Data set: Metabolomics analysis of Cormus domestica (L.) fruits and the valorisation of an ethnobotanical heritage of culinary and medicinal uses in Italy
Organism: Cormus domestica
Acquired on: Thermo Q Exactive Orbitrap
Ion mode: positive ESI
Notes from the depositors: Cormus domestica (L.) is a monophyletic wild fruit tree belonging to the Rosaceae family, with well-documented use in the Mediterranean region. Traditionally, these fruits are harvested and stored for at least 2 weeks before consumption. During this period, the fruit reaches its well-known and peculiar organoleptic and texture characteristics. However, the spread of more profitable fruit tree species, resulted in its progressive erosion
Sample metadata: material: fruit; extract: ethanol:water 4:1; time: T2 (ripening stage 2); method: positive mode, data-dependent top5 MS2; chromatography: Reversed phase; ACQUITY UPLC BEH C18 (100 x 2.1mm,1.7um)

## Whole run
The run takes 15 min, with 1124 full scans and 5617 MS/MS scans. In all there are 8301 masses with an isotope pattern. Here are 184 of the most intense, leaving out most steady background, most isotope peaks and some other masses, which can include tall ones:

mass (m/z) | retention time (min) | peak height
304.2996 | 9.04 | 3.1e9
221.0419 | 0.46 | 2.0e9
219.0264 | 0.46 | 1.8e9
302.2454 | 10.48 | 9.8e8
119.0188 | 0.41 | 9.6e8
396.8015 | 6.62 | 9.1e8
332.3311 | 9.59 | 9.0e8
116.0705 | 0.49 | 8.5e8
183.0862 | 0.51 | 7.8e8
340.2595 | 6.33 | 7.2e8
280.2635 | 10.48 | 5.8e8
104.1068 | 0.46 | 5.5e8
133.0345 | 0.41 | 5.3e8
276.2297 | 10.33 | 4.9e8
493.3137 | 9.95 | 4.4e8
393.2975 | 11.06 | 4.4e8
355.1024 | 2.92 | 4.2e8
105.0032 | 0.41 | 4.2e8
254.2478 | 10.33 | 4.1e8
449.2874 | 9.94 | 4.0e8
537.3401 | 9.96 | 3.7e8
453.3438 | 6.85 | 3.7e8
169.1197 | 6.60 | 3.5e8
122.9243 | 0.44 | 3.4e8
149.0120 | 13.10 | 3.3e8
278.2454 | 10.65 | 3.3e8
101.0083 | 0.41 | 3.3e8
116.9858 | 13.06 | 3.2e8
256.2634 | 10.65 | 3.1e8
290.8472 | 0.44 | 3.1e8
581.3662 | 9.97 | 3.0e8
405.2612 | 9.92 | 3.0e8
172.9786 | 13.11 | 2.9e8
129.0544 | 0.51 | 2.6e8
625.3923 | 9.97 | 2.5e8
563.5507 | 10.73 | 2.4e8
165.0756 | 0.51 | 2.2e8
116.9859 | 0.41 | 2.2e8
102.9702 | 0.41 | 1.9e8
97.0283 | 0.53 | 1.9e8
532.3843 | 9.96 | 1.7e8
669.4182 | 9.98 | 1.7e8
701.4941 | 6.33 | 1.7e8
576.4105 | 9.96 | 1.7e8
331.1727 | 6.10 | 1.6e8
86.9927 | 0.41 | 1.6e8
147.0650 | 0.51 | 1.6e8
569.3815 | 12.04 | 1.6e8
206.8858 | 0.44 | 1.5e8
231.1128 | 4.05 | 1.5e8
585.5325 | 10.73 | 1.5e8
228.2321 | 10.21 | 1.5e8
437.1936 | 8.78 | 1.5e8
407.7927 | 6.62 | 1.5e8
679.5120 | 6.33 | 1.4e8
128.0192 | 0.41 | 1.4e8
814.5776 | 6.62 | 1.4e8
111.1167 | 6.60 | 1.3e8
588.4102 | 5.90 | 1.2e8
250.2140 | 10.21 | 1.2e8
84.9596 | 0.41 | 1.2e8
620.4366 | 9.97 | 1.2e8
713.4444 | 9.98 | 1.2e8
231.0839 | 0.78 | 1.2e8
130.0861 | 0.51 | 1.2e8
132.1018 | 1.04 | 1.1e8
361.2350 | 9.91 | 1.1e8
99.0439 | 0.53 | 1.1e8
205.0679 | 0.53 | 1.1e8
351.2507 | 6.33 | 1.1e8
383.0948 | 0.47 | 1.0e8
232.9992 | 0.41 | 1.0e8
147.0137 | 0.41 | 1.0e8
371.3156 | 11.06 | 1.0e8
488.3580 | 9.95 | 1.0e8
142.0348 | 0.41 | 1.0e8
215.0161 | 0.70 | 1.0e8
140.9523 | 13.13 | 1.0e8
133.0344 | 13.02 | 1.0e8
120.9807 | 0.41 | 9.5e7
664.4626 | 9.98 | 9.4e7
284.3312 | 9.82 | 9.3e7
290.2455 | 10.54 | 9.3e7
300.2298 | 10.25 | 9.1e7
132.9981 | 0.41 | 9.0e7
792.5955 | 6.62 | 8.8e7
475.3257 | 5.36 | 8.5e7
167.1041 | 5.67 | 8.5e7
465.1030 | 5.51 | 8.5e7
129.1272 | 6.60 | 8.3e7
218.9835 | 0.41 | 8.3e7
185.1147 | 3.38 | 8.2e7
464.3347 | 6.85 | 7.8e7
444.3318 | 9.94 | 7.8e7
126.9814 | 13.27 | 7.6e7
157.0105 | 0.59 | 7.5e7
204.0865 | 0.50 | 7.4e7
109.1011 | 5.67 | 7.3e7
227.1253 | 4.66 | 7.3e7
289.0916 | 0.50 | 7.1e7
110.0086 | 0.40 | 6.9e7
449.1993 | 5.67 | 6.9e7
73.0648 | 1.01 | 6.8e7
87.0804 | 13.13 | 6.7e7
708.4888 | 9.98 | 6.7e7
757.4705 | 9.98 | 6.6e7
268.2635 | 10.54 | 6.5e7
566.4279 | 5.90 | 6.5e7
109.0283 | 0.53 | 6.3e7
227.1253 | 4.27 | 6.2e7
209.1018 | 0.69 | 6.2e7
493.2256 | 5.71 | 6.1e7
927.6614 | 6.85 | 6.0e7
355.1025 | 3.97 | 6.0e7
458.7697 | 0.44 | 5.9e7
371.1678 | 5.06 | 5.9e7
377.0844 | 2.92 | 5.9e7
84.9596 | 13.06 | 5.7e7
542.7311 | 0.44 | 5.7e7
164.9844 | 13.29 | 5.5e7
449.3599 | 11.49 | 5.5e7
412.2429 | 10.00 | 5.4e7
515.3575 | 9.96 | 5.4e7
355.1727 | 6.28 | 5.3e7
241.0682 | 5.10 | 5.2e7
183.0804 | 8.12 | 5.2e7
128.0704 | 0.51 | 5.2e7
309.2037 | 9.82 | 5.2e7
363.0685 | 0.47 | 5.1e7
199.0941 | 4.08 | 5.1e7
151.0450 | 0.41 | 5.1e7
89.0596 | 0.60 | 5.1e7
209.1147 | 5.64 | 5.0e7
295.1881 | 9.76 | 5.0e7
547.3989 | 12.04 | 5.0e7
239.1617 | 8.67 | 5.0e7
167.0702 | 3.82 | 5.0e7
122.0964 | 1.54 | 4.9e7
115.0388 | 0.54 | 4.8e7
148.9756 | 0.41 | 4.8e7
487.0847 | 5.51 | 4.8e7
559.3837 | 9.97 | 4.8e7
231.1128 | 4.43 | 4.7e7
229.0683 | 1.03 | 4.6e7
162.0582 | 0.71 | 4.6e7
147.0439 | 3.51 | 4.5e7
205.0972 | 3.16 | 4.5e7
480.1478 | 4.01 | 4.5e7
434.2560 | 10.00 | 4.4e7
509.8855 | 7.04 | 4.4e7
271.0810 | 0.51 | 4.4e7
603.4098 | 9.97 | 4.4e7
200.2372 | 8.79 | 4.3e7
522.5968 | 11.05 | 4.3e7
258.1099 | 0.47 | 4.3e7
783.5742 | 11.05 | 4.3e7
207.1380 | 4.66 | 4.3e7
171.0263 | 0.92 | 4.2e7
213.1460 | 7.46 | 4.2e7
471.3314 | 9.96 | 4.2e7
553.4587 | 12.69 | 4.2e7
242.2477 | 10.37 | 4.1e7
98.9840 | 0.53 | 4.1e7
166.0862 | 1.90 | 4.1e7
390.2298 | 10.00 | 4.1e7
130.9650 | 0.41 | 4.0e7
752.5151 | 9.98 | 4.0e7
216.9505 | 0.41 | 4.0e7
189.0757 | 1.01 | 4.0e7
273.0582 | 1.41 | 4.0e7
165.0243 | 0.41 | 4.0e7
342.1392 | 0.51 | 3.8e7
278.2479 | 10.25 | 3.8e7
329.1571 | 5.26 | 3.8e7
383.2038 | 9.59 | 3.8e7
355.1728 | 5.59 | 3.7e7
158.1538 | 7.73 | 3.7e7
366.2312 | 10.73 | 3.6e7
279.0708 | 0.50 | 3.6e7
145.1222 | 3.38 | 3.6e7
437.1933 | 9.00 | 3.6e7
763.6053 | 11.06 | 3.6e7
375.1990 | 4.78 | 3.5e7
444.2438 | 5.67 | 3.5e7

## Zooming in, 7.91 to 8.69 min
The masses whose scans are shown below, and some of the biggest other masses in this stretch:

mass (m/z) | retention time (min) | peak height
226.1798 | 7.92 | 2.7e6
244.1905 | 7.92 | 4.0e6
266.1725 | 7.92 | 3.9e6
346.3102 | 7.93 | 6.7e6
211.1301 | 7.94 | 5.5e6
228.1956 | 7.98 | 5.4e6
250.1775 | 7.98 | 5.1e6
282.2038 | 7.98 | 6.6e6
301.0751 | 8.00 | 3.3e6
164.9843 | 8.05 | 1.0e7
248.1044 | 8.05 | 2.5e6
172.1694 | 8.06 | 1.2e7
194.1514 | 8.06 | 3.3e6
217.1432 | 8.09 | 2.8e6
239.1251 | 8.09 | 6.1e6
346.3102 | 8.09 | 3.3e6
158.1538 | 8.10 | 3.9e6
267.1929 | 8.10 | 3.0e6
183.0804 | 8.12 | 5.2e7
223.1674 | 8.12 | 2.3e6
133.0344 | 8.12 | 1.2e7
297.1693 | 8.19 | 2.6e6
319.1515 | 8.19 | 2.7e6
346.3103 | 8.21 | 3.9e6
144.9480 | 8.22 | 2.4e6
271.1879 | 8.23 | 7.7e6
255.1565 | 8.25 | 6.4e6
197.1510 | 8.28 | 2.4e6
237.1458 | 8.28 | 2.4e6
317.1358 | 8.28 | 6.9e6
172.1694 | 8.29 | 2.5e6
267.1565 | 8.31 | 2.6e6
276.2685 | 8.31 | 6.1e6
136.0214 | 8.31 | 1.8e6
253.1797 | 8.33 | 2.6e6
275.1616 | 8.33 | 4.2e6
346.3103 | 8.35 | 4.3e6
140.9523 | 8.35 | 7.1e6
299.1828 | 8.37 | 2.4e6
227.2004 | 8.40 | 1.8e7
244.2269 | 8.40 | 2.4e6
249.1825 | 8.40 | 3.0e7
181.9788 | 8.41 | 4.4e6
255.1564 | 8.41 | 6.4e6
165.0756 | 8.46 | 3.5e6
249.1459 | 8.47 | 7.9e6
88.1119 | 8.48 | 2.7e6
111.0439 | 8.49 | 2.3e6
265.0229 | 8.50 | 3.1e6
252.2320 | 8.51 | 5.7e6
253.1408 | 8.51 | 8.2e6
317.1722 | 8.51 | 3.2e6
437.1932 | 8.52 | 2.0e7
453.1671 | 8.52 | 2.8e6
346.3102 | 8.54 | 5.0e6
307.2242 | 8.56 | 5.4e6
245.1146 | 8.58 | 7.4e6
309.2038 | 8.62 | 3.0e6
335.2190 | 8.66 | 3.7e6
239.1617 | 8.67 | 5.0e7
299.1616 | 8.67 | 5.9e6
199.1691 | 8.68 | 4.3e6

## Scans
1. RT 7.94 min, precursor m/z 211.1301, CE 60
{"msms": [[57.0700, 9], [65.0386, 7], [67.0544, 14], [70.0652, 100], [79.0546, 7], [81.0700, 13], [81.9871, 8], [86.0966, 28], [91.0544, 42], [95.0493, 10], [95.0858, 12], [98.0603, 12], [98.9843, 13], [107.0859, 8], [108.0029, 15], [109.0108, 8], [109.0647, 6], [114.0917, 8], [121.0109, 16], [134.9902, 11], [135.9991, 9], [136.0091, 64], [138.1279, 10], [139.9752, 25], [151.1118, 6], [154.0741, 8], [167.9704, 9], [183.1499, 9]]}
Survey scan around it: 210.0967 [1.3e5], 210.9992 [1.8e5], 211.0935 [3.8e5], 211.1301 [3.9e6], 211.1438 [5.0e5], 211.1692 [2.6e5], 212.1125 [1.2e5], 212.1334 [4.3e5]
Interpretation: By mass alone: 138.1279 C9H16N+, 86.0966 C5H12N+, 57.0700 C4H9+. Often a marker: 86.0966 (leucine or isoleucine immonium); isomers are possible. No formula scored well. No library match.

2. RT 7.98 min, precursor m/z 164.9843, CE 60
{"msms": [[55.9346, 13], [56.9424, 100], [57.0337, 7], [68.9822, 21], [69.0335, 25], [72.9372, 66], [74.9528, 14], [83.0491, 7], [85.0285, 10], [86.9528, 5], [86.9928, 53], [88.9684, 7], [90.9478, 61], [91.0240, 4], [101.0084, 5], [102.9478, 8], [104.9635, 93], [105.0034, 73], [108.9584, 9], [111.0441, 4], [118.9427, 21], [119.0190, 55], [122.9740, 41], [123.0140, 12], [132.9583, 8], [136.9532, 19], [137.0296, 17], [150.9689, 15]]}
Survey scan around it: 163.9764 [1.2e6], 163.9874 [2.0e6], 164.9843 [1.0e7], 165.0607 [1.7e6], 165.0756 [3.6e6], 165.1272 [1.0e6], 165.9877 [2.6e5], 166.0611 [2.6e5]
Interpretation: Likely inorganic or metal-containing ion. Confidence 0.80.

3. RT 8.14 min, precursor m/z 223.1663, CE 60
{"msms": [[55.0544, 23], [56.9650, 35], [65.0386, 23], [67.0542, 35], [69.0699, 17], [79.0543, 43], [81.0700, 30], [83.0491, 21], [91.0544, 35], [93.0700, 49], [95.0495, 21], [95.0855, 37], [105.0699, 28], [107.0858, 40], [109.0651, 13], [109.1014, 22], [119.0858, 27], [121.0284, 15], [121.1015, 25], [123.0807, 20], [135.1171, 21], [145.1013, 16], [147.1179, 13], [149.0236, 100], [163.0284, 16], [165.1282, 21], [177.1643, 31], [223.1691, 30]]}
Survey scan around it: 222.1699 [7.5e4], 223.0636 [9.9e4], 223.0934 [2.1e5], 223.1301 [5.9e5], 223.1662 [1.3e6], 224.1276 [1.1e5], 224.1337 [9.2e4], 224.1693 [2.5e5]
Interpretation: By mass alone: 69.0699 C5H9+, 55.0544 C4H7+. No formula scored well. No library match.

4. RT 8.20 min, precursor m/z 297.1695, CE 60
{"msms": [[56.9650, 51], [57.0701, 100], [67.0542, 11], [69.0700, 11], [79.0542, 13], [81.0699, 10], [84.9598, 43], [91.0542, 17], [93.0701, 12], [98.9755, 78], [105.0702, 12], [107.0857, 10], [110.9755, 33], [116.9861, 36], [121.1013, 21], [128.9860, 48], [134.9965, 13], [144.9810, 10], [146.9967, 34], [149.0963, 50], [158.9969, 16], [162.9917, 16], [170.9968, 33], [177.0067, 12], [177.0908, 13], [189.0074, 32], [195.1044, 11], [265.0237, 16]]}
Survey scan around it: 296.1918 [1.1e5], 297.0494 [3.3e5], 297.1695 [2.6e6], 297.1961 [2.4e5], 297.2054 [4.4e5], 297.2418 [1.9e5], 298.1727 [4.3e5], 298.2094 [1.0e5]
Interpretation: Ion formula probably C16H25O5+. Much of the strong signal is not assigned to this ion.

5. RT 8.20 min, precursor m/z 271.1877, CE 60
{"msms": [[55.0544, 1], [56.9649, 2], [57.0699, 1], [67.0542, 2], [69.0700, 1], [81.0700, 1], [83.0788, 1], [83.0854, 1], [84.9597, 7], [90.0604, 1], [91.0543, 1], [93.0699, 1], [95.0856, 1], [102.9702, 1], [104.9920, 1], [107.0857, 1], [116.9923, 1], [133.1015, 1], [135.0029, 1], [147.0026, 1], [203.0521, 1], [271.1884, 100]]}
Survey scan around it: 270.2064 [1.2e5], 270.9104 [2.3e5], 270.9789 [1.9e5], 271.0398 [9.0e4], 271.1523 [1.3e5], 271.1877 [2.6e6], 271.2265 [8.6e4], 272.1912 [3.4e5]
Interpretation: Composition C13H28NaO4+; not identified further. This ion alone may not settle the call.

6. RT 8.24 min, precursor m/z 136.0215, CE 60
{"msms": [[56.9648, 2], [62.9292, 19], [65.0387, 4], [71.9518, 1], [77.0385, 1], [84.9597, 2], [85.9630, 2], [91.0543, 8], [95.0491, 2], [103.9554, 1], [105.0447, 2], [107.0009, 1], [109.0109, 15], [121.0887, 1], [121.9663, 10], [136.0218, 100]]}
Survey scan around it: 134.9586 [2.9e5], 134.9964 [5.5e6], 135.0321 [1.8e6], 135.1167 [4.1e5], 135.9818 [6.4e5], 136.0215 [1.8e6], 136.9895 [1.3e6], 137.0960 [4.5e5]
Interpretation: Ion formula probably C7H6NS+.

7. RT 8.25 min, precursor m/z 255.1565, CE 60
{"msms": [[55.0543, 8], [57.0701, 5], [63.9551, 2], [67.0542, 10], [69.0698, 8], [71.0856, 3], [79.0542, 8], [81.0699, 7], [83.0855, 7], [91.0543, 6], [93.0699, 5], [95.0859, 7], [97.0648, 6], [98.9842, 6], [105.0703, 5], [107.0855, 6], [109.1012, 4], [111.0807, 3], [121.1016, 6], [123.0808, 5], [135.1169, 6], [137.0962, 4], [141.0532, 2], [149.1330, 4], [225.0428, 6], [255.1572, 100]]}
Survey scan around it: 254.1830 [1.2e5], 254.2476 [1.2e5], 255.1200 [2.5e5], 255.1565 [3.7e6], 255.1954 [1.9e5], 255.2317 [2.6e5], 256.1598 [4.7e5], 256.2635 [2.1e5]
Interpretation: C12H24NaO4+; most likely C12H24O4 as [M+Na]+. No structure assigned. Confidence 0.74.
Peaks:
- m/z 55.0543 C4H7+
- m/z 57.0701 C4H9+
- m/z 67.0542 C5H7+
- m/z 69.0698 C5H9+
- m/z 71.0856 C5H11+
- m/z 79.0542 C6H7+
- m/z 81.0699 C6H9+
- m/z 83.0855 C6H11+
- m/z 91.0543 C7H7+
- m/z 93.0699 C7H9+
- m/z 95.0859 C7H11+
- m/z 97.0648 C6H9O+
- m/z 105.0703 C8H9+
- m/z 107.0855 C8H11+
- m/z 109.1012 C8H13+
- m/z 111.0807 C7H11O+
- m/z 121.1016 C9H13+
- m/z 123.0808 C8H11O+
- m/z 135.1169 C10H15+
- m/z 137.0962 C9H13O+
- m/z 141.0532 C5H10NaO3+
- m/z 149.1330 C11H17+
- m/z 255.1572 C12H24NaO4+ (precursor)

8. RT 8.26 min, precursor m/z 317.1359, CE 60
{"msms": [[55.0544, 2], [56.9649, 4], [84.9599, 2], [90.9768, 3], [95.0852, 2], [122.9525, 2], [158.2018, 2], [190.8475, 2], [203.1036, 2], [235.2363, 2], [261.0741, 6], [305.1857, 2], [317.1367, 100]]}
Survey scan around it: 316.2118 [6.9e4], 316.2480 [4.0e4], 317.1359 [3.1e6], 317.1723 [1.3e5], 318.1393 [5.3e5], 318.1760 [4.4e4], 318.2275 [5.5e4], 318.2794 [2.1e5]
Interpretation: Ion formula probably C16H22NaO5+. A better scan would help confirm this.

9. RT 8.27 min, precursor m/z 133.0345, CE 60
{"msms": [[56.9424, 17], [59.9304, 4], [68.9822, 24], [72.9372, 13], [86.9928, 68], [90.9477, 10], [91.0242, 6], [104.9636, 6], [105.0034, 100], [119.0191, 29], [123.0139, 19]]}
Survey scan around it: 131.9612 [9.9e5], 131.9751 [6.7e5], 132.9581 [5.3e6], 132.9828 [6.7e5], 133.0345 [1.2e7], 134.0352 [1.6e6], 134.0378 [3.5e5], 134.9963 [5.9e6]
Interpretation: Reads as magnesium adduct ion (MgC3H9O4+). Confidence 0.97.

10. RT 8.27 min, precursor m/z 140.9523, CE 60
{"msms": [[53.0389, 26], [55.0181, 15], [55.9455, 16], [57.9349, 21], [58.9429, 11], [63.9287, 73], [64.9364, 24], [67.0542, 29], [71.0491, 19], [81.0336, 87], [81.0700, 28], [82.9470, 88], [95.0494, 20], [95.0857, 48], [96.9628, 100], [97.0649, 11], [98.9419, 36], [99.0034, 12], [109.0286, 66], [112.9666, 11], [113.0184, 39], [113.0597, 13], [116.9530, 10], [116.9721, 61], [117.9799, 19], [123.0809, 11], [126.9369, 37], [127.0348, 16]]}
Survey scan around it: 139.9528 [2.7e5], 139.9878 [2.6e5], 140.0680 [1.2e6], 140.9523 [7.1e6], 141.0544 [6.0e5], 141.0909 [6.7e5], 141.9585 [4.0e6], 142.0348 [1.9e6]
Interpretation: Neutral losses: C2H2O to 98.9419, CO2 to 96.9628. No formula scored well. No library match.

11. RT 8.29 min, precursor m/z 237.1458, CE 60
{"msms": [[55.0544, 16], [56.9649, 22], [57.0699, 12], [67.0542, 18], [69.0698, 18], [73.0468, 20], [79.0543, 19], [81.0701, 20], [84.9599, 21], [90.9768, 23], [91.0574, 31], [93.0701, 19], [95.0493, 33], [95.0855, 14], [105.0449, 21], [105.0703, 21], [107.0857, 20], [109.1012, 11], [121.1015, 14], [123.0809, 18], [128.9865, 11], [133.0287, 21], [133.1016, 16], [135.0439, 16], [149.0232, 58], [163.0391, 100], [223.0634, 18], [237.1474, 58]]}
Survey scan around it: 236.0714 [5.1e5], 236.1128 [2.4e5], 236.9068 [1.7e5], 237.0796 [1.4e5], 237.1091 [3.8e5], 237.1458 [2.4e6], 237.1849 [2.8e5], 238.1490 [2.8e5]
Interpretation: Ion formula probably C12H22NaO3+. A better scan would help confirm this.

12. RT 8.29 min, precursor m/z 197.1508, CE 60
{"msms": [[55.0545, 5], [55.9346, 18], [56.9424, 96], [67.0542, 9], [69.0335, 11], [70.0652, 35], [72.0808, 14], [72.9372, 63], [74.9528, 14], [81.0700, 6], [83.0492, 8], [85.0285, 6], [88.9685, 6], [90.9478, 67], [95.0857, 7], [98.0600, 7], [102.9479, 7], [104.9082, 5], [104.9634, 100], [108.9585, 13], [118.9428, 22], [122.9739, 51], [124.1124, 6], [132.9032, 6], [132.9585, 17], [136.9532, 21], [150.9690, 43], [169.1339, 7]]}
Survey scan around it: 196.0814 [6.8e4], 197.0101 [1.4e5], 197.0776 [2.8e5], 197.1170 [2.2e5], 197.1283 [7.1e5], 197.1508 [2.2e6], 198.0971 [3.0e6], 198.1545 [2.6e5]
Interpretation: By mass alone: 169.1339 C9H17N2O+, 124.1124 C8H14N+. No formula scored well. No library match.

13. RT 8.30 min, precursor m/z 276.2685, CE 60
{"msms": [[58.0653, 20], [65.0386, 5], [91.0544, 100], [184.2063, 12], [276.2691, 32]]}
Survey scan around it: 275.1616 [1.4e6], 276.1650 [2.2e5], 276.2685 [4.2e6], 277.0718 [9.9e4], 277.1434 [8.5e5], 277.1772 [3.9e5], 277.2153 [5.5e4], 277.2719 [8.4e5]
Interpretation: Likely Benzyl-dimethyl-decylammonium, CCCCCCCCCC[N+](C)(C)Cc1ccccc1 or a close isomer (C19H34N, [M]+). Confidence 0.76. Class: Benzene and substituted derivatives.
Peaks:
- m/z 58.0653 C3H8N+
- m/z 65.0386 C5H5+
- m/z 91.0544 C7H7+
- m/z 184.2063 C12H26N+ (C7H8 lost)
- m/z 276.2691 C19H34N+ (precursor)

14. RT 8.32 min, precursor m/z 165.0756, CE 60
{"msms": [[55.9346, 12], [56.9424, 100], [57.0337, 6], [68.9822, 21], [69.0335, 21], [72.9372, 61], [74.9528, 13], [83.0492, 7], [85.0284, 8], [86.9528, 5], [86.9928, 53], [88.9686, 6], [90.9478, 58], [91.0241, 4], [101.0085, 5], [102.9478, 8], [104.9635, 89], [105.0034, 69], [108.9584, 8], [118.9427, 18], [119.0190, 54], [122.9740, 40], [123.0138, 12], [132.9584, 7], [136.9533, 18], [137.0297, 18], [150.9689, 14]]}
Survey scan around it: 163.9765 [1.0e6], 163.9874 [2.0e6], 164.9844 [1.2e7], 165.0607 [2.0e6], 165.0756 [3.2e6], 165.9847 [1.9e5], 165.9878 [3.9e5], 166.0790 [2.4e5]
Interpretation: C6H13O5+; most likely C6H12O5 as [M+H]+. No structure assigned. Much of the strong signal is not assigned to this ion. The spectrum may be mixed.

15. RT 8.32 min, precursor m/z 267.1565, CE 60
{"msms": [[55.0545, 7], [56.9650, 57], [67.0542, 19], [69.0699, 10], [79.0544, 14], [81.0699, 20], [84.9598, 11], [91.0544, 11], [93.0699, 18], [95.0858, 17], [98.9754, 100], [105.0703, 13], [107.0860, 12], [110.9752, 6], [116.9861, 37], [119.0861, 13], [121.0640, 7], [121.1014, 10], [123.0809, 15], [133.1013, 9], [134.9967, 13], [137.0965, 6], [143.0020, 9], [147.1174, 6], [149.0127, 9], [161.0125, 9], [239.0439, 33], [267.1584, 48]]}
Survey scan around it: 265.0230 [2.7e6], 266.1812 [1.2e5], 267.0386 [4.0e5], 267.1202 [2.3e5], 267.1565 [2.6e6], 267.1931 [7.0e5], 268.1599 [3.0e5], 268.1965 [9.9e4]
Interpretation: Ion formula probably C13H24NaO4+. Much of the strong signal is not assigned to this ion.

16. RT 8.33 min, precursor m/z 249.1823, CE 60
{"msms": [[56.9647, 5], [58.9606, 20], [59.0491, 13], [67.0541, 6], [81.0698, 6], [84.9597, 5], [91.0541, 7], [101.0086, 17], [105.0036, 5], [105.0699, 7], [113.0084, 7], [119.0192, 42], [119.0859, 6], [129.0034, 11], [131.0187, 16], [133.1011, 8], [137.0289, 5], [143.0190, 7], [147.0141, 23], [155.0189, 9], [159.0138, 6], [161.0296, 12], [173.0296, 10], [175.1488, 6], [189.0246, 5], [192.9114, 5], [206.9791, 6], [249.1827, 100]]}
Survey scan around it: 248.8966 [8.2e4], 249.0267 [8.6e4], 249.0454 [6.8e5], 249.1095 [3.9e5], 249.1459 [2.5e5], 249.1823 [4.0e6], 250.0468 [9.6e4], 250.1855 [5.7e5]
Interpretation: Composition C14H26NaO2+; not identified further. This ion alone may not settle the call. Much of the strong signal is not assigned to this ion.

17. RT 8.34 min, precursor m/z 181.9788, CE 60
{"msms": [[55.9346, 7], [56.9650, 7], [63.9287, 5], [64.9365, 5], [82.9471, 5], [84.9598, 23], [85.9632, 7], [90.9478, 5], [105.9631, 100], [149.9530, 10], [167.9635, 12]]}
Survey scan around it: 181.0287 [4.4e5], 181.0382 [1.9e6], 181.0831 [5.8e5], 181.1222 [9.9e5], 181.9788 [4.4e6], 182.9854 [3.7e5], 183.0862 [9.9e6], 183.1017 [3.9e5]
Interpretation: Likely inorganic or metal-containing ion. Confidence 0.80.

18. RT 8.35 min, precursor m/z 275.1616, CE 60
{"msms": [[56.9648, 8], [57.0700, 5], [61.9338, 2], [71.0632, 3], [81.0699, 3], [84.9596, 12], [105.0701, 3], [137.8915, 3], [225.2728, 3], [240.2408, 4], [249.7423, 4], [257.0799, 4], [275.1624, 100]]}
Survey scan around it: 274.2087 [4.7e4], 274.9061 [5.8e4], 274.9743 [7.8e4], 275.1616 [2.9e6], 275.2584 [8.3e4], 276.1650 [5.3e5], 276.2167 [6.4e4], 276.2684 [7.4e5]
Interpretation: Composition C15H24NaO3+; not identified further. This ion alone may not settle the call.

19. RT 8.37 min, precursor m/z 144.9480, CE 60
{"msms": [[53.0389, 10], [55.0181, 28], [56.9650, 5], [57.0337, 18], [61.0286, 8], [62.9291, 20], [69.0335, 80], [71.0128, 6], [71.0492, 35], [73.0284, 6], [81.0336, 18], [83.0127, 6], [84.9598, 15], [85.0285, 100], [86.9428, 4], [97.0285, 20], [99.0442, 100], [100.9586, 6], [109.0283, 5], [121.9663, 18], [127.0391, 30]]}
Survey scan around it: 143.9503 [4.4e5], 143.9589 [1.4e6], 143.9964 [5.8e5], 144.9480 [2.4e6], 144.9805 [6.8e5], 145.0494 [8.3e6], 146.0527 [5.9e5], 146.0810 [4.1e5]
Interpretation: Likely inorganic or metal-containing ion. A better scan would help confirm this. Confidence 0.78. The spectrum may be mixed.

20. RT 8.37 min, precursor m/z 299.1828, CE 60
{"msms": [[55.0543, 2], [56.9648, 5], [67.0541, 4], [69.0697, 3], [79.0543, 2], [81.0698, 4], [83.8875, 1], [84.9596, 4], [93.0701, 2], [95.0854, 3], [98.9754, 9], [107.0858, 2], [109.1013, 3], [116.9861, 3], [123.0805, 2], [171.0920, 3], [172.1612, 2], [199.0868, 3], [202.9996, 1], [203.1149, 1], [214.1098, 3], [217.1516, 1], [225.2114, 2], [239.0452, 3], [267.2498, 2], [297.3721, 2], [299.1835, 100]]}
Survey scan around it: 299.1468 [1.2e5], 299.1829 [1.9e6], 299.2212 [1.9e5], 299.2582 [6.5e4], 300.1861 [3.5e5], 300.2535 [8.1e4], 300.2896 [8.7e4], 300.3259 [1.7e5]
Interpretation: By mass alone: 109.1013 C8H13+, 107.0858 C8H11+, 95.0854 C7H11+, 93.0701 C7H9+, 81.0698 C6H9+, 79.0543 C6H7+, 69.0697 C5H9+, 67.0541 C5H7+, 55.0543 C4H7+. No formula scored well. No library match.

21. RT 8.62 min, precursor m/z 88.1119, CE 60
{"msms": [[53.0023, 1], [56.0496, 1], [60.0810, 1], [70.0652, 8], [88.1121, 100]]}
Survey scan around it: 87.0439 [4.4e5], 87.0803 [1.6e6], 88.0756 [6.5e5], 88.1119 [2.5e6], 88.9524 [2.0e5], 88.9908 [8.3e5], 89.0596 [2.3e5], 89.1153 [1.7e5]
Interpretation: Composition C5H14N+; not identified further.

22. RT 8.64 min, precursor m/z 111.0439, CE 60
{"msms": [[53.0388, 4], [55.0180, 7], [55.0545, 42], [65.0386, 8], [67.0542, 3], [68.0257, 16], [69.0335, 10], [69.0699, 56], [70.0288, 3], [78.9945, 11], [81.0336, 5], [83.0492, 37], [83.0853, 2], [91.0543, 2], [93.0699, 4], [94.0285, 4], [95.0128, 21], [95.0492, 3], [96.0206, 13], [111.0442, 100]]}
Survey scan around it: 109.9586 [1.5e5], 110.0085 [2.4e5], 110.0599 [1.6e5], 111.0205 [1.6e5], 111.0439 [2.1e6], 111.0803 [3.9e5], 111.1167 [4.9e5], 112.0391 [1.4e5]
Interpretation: Composition C6H7O2+; not identified further. Confidence 1.00.
Peaks:
- m/z 53.0388 C4H5+ (C2H2O2 lost)
- m/z 55.0180 C3H3O+ (C3H4O lost)
- m/z 55.0545 C4H7+ (C2O2 lost)
- m/z 65.0386 C5H5+ (CH2O2 lost)
- m/z 67.0542 C5H7+ (CO2 lost)
- m/z 69.0335 C4H5O+ (C2H2O lost)
- m/z 81.0336 C5H5O+ (CH2O lost)
- m/z 83.0492 C5H7O+ (CO lost)
- m/z 95.0128 C5H3O2+ (CH4 lost)
- m/z 96.0206 C5H4O2+•
- m/z 111.0442 C6H7O2+ (precursor)

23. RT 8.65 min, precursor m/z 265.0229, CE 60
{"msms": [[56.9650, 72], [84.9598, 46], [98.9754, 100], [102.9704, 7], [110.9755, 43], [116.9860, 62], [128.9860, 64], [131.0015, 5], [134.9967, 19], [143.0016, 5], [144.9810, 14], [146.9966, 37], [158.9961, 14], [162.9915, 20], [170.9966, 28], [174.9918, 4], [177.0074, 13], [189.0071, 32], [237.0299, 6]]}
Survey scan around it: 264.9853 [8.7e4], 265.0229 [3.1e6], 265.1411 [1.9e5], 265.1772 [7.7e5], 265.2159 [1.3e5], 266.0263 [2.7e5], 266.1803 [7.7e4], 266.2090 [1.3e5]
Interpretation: Reads as calcium adduct ion (CaC7H13O8+). Confidence 0.84.

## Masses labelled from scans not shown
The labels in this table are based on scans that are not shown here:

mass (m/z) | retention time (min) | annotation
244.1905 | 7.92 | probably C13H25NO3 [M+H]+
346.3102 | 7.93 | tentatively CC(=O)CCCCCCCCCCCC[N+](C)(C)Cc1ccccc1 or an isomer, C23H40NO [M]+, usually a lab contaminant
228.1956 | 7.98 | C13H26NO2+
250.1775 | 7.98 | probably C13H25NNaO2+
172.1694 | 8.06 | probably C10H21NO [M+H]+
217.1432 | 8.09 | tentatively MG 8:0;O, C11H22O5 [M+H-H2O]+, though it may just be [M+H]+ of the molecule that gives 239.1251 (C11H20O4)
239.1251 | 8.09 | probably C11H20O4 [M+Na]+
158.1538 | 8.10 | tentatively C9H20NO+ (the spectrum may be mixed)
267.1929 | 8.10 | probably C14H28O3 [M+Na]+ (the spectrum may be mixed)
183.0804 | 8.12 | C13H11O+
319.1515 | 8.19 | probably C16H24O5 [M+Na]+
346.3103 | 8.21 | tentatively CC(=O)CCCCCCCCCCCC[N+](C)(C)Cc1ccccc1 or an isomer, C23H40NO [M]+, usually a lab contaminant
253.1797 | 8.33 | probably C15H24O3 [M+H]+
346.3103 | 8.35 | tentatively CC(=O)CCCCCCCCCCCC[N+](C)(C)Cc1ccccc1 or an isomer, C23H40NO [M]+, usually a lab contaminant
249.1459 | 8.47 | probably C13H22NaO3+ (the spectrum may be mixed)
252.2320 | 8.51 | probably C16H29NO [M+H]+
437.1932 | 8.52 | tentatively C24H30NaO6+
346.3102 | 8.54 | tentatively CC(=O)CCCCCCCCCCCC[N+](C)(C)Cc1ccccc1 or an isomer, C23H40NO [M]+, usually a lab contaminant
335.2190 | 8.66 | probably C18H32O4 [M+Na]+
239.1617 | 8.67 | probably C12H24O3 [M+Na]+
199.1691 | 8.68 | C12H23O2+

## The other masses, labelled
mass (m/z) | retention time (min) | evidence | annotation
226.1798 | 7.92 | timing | probably [M+H-H2O]+ of the molecule that gives 244.1905 (C13H25NO3)
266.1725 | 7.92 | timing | probably [M+Na]+ of the molecule that gives 244.1905 (C13H25NO3)
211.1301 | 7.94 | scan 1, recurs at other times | unlabelled (perhaps background, or a peak's tail)
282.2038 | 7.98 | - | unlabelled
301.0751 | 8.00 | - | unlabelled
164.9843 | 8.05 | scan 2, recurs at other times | probably an inorganic or metal-containing ion (perhaps background, or a peak's tail)
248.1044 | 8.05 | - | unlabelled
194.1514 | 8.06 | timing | probably [M+Na]+ of the molecule that gives 172.1694 (C10H21NO)
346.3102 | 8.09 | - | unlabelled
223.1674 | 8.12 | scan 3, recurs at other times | unlabelled (perhaps background, or a peak's tail)
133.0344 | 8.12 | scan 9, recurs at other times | probably a magnesium adduct ion (perhaps background, or a peak's tail)
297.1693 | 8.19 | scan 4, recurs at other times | tentatively C16H25O5+ (the spectrum may be mixed) (perhaps background, or a peak's tail)
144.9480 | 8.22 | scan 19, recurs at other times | probably an inorganic or metal-containing ion (perhaps background, or a peak's tail)
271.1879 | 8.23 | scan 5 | probably C13H28NaO4+
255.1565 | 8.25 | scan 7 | probably C12H24O4 [M+Na]+
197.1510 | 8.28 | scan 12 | unlabelled
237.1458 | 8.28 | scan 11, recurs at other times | tentatively C12H22NaO3+ (perhaps background, or a peak's tail)
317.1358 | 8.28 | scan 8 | tentatively C16H22NaO5+
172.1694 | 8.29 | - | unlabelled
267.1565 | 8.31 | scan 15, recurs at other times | tentatively C13H24NaO4+ (the spectrum may be mixed) (perhaps background, or a peak's tail)
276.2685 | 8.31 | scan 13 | likely Benzyl-dimethyl-decylammonium or an isomer, C19H34N [M]+, usually a lab contaminant
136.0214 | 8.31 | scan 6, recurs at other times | tentatively C7H6NS+ (perhaps background, or a peak's tail)
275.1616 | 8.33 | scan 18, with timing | probably [M+Na]+ of the molecule that gives 253.1797 (C15H24O3)
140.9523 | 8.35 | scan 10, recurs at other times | unlabelled (perhaps background, or a peak's tail)
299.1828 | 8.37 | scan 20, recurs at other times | unlabelled (perhaps background, or a peak's tail)
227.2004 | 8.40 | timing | probably [M+H]+ of the molecule that gives 249.1825 (C14H26O2)
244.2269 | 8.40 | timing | probably [M+NH4]+ of the molecule that gives 249.1825 (C14H26O2)
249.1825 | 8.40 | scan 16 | probably C14H26NaO2+ (the spectrum may be mixed), which with 227.2004 and 244.2269 fits [M+Na]+ of C14H26O2
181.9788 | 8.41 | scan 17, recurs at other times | probably an inorganic or metal-containing ion (perhaps background, or a peak's tail)
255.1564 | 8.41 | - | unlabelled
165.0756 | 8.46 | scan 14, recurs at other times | probably C6H12O5 [M+H]+ (the spectrum may be mixed) (perhaps background, or a peak's tail)
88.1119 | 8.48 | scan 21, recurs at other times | probably C5H14N+ (perhaps background, or a peak's tail)
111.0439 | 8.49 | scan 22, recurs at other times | C6H7O2+ (perhaps background, or a peak's tail)
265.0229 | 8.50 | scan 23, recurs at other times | probably a calcium adduct ion (perhaps background, or a peak's tail)
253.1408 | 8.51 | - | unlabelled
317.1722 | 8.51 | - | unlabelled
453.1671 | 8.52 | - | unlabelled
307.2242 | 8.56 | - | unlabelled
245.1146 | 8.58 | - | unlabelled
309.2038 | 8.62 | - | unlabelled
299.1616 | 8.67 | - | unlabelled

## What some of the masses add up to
- At 7.92 min, 3 masses probably come from one molecule, C13H25NO3: 244.1905 [M+H]+, 266.1725 [M+Na]+ and 226.1798 [M+H-H2O]+.
- At 8.06 min, 2 masses probably come from one molecule, C10H21NO: 172.1694 [M+H]+ and 194.1514 [M+Na]+.
- At 8.33 min, 2 masses probably come from one molecule, C15H24O3: 253.1797 [M+H]+ and 275.1616 [M+Na]+.
- At 8.40 min, 3 masses probably come from one molecule, C14H26O2: 249.1825 [M+Na]+, 227.2004 [M+H]+ and 244.2269 [M+NH4]+.